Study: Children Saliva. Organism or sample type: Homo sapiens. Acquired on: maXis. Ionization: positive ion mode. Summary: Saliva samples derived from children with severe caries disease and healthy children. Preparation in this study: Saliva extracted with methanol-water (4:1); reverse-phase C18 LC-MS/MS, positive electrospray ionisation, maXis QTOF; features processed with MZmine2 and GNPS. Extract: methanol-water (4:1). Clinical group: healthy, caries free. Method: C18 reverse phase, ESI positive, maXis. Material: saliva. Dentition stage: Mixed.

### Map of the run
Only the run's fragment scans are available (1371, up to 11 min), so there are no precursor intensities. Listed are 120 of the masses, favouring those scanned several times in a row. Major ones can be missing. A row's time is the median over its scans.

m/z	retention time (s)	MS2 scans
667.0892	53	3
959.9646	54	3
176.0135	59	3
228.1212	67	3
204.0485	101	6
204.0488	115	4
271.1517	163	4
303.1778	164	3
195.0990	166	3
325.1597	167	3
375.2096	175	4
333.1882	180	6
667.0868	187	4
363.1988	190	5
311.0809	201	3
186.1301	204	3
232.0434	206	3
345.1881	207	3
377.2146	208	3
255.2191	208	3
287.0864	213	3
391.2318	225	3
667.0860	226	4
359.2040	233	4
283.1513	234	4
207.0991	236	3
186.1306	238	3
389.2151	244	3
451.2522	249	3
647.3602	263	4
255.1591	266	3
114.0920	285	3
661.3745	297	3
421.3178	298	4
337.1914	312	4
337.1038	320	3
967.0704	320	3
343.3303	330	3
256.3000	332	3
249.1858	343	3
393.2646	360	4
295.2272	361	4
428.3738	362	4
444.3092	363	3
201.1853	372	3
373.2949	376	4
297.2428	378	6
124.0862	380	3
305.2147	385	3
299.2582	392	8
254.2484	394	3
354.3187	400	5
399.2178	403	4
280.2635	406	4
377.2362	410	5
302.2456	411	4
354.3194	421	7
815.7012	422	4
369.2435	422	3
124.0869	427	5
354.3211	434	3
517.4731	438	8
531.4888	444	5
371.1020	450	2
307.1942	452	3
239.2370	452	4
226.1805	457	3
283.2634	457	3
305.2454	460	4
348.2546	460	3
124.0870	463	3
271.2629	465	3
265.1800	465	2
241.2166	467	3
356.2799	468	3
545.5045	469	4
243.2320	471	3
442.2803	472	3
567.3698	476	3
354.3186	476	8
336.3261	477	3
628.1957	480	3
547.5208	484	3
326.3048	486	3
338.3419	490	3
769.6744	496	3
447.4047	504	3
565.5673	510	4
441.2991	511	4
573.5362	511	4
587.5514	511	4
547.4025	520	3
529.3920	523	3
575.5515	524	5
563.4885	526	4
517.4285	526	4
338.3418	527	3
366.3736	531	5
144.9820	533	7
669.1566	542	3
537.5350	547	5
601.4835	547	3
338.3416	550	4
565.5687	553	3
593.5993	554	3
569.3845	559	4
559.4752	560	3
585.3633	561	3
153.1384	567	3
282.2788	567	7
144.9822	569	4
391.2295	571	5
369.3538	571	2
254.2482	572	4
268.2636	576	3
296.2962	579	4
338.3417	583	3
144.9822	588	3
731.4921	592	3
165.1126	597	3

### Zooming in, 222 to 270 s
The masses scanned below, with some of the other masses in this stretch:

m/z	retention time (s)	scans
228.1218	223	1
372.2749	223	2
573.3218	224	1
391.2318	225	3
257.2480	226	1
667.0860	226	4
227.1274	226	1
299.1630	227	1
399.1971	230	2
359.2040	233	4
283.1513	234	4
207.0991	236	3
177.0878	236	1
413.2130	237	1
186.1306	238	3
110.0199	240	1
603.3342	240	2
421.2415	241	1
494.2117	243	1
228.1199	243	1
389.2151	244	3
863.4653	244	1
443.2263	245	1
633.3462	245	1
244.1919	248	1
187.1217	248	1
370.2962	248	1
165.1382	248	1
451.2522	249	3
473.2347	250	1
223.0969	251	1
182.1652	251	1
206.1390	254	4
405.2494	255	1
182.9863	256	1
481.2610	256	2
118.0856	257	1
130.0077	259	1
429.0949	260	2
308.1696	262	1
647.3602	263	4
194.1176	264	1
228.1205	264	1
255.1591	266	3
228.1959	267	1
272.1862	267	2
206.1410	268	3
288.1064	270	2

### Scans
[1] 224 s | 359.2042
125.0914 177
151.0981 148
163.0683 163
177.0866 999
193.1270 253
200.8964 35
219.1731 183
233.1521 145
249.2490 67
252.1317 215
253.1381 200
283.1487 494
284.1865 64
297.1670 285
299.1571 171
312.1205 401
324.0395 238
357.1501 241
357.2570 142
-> Ion formula probably C14H27N6O5+. This scan alone may not settle the call. Confidence 0.84.
Annotated peaks: 299.1571 C12H21N5O4+•; 297.1670 C12H21N6O3+ (C2H6O2 lost); 252.1317 C7H18N5O5+ (C7H9N lost); 219.1731 C13H21N3+•; 177.0866 C6H13N2O4+ (C8H14N4O lost); 151.0981 C7H11N4+

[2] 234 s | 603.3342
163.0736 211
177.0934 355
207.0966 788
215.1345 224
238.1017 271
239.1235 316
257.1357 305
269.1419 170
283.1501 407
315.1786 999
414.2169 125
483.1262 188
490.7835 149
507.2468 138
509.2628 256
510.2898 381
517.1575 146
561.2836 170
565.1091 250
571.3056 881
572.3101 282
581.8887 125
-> Losses from the precursor: CH4O to 571.3056, C3H6 to 561.2836.

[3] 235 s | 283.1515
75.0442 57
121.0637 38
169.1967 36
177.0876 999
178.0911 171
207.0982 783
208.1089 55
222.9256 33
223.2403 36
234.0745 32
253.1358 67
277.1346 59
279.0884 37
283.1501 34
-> Ion formula probably C11H19N6O3+. Possibly formed in the source. Confidence 0.84.
Annotated peaks: 283.1501 C11H19N6O3+ (precursor); 208.1089 C10H14N3O2+ (CH5N3O lost); 207.0982 C8H11N6O+ (C3H8O2 lost); 177.0876 C7H9N6+ (C4H10O3 lost); 75.0442 C3H7O2+

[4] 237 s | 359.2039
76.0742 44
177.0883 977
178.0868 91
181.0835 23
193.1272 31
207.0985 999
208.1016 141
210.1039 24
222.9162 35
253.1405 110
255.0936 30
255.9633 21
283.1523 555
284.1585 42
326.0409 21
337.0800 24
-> Composition C14H27N6O5+; not identified further. Confidence 0.97. Likely class: Organonitrogen compounds.
Annotated peaks: 253.1405 C10H17N6O2+ (C4H10O3 lost); 207.0985 C7H15N2O5+ (C7H12N4 lost); 178.0868 C10H12NO2+ (C4H15N5O3 lost); 177.0883 C7H9N6+

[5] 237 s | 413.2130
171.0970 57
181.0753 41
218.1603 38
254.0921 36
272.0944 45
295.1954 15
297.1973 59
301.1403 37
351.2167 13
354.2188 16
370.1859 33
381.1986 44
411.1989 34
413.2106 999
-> Composition C15H30N6NaO6+; not identified further. Another ion of the same compound would help confirm this.

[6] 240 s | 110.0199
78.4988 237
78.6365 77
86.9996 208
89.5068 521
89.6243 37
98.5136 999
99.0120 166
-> Reads as inorganic or metal-containing ion. This scan alone may not settle the call. Confidence 0.76.

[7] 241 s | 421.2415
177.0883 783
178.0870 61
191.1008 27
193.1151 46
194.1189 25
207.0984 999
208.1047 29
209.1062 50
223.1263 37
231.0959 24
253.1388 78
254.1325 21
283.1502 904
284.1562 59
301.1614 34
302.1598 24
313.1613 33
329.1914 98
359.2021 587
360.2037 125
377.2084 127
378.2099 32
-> [M+H]+ of C16H32N6O7, probably COCOCN(COC)c1nc(N(COC)COC)nc(N(COC)COC)n1. Confidence 0.74. Likely class: Organonitrogen compounds.
Chance of each structure for C16H32N6O7 [M+H]+: COCOCN(COC)c1nc(N(COC)COC)nc(N(COC)COC)n1: 0.74; none of these: 0.26
Annotated peaks: 359.2021 C14H27N6O5+ from *CN(COC)c1nc(N(COC)COC)nc(N(COC)COC)n1; 329.1914 C13H25N6O4+ (C3H8O3 lost); 283.1502 C10H23N2O7+ (C6H10N4 lost); 253.1388 C9H21N2O6+ (C7H12N4O lost); 209.1062 C14H13N2+; 178.0870 C10H12NO2+; 177.0883 C7H9N6+

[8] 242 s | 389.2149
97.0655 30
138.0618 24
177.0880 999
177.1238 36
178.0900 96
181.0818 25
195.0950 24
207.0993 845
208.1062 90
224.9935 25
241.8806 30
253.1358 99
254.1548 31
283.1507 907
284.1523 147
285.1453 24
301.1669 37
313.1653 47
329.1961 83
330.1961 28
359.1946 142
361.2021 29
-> Ion C15H29N6O6+, likely [M+H]+ of C15H28N6O6; structure open. Confidence 0.84.
Chance of each structure for C15H28N6O6 [M+H]+: COCN(COC)c1nc(N(COC)COC)nc(N2COC(C)OC2)n1: 0.10; COCN(COC)c1nc(N(COC)COC)nc(N(COC)C(C)=O)n1 (in silico): 0.03; none of these: 0.87
Annotated peaks: 283.1507 C11H19N6O3+ (C4H10O3 lost); 207.0993 C8H11N6O+

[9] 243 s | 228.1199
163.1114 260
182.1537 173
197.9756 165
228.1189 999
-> Ion formula probably C9H19NNaO4+. Another ion of the same compound would help confirm this.

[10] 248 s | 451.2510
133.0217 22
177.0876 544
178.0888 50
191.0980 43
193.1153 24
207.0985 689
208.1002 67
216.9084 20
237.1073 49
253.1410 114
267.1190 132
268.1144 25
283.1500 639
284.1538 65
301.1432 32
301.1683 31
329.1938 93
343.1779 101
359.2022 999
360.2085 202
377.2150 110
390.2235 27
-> Ion formula probably C17H35N6O8+. Confidence 0.57.
Chance of each structure for C17H34N6O8 [M+H]+: COCOCN(COC)c1nc(N(COC)COC)nc(N(COC)COCOC)n1: 0.17; none of these: 0.83
Annotated peaks: 377.2150 C14H29N6O6+ (C3H6O2 lost); 359.2022 C14H27N6O5+ (C3H8O3 lost); 283.1500 C10H23N2O7+ (C7H12N4O lost); 267.1190 C9H19N2O7+ (C8H16N4O lost); 237.1073 C8H17N2O6+

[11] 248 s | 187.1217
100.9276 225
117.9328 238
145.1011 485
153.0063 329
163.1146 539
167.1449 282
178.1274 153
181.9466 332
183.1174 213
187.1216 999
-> Ion formula probably C10H16N2Na+. Another ion of the same compound would help confirm this. Some main peaks are unassigned, so the spectrum may be mixed.

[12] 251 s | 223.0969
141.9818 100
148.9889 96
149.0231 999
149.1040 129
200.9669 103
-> Ion C12H15O4+, likely [M+H]+ of C12H14O4; structure open. Confidence 0.90.
Chance of each structure for C12H14O4 [M+H]+: Diethyl phthalate, CCOC(=O)c1ccccc1C(=O)OCC: 0.32; Monobutyl phthalate, CCCCOC(=O)c1ccccc1C(=O)O: 0.12; none of these: 0.56
Annotated peaks: 149.0231 C8H5O3+ (C4H10O lost)

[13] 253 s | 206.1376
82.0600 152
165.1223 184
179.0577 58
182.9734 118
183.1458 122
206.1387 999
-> Ion formula probably C9H20NO4+. This scan alone may not settle the call.

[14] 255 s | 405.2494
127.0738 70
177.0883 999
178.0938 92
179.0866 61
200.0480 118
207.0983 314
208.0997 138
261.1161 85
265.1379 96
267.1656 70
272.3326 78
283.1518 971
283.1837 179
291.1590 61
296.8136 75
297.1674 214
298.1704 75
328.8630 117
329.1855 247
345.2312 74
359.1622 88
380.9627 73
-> Ion formula probably C16H33N6O6+. This scan alone may not settle the call. Confidence 0.74.
Annotated peaks: 297.1674 C14H23N3O4+•; 267.1656 C9H23N4O5+ (C7H10N2O lost); 177.0883 C7H9N6+

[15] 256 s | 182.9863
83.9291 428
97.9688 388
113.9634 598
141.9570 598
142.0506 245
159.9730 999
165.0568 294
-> Reads as inorganic or metal-containing ion. Confidence 0.80.

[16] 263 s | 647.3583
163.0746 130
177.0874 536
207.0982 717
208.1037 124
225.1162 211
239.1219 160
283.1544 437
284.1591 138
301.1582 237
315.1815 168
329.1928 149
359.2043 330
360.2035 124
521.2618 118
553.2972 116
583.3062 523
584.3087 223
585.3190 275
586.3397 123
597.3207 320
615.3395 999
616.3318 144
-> Composition C24H47N12O9+; not identified further. This scan alone may not settle the call. Confidence 0.94.
Annotated peaks: 597.3207 C23H41N12O7+; 586.3397 C23H44N11O7+ (CH3NO2 lost); 585.3190 C22H41N12O7+ (C2H6O2 lost); 583.3062 C22H39N12O7+; 553.2972 C21H37N12O6+; 163.0746 C10H11O2+

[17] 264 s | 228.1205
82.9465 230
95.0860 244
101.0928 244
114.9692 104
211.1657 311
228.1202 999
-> Ion formula probably C9H19NNaO4+. Another ion of the same compound would help confirm this.

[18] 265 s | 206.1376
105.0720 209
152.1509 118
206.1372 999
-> Ion formula probably C9H20NO4+. This scan alone may not settle the call.

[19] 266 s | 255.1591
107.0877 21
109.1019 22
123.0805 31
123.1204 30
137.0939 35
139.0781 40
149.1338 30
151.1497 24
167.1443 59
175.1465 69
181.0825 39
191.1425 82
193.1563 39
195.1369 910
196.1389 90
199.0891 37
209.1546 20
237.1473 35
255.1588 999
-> Ion C14H23O4+, likely [M+H]+ of C14H22O4; structure open. This scan alone may not settle the call. Confidence 0.85.
Annotated peaks: 255.1588 C14H23O4+ (precursor); 195.1369 C12H19O2+ (C2H4O2 lost); 191.1425 C13H19O+ (CH2O2 + H2O lost)

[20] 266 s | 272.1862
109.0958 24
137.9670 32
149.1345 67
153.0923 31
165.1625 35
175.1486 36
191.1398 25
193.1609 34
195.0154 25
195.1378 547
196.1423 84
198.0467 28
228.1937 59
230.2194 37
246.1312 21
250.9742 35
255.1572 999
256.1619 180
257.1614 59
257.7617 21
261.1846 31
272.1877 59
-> Elutes with scan 19, and the two masses fit one molecule, C14H22O4, as [M+H]+ there and [M+NH4]+ here. So this ion is probably C14H26NO4+.
Annotated peaks: 272.1877 C14H26NO4+ (precursor); 255.1572 C14H23O4+ (NH3 lost); 195.1378 C12H19O2+ (C2H7NO2 lost)

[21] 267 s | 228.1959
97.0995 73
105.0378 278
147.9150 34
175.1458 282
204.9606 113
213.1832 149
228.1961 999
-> Ion formula probably C13H26NO2+. This scan alone may not settle the call.

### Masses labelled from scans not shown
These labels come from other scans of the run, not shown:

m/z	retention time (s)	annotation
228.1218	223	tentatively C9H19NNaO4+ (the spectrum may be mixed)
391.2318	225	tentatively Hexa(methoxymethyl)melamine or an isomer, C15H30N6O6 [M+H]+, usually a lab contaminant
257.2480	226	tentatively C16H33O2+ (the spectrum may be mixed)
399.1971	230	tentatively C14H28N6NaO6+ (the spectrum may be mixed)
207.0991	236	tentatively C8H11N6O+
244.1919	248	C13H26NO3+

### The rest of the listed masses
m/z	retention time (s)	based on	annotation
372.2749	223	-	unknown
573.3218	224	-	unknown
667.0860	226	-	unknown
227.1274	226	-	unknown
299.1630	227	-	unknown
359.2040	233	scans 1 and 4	tentatively C14H27N6O5+
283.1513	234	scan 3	tentatively C11H19N6O3+
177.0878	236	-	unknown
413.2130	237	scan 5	probably C15H30N6NaO6+
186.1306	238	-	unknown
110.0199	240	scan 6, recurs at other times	probably an inorganic or metal-containing ion (perhaps background, or a peak's tail)
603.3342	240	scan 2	unknown
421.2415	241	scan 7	likely COCOCN(COC)c1nc(N(COC)COC)nc(N(COC)COC)n1, C16H32N6O7 [M+H]+, usually a lab contaminant
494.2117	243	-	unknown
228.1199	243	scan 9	tentatively C9H19NNaO4+
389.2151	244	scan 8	probably C15H28N6O6 [M+H]+
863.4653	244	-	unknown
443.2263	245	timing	probably [M+Na]+ of the molecule that gives 421.2415 (likely COCOCN(COC)c1nc(N(COC)COC)nc(N(COC)COC)n1), usually a lab contaminant
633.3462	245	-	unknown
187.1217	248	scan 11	tentatively C10H16N2Na+ (the spectrum may be mixed)
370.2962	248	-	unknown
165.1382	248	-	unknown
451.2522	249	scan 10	tentatively C17H35N6O8+
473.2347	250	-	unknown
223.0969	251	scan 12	probably C12H14O4 [M+H]+
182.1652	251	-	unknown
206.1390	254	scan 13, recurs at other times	tentatively C9H20NO4+ (perhaps background, or a peak's tail)
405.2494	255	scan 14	tentatively C16H33N6O6+
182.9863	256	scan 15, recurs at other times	probably an inorganic or metal-containing ion (perhaps background, or a peak's tail)
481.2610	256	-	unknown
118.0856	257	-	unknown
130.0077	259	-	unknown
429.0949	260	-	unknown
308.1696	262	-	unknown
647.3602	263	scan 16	probably C24H47N12O9+
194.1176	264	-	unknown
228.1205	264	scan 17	tentatively C9H19NNaO4+
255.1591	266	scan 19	probably C14H22O4 [M+H]+
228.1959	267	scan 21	tentatively C13H26NO2+
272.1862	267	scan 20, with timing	probably [M+NH4]+ of the molecule that gives 255.1591 (C14H22O4)
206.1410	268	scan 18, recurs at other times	tentatively C9H20NO4+ (perhaps background, or a peak's tail)
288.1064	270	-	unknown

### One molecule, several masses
- At 241 s, 2 masses probably come from one molecule, likely COCOCN(COC)c1nc(N(COC)COC)nc(N(COC)COC)n1 (C16H32N6O7), usually a lab contaminant: 421.2415 [M+H]+ and 443.2263 [M+Na]+.
- At 266 s, 2 masses probably come from one molecule, C14H22O4: 255.1591 [M+H]+ and 272.1862 [M+NH4]+.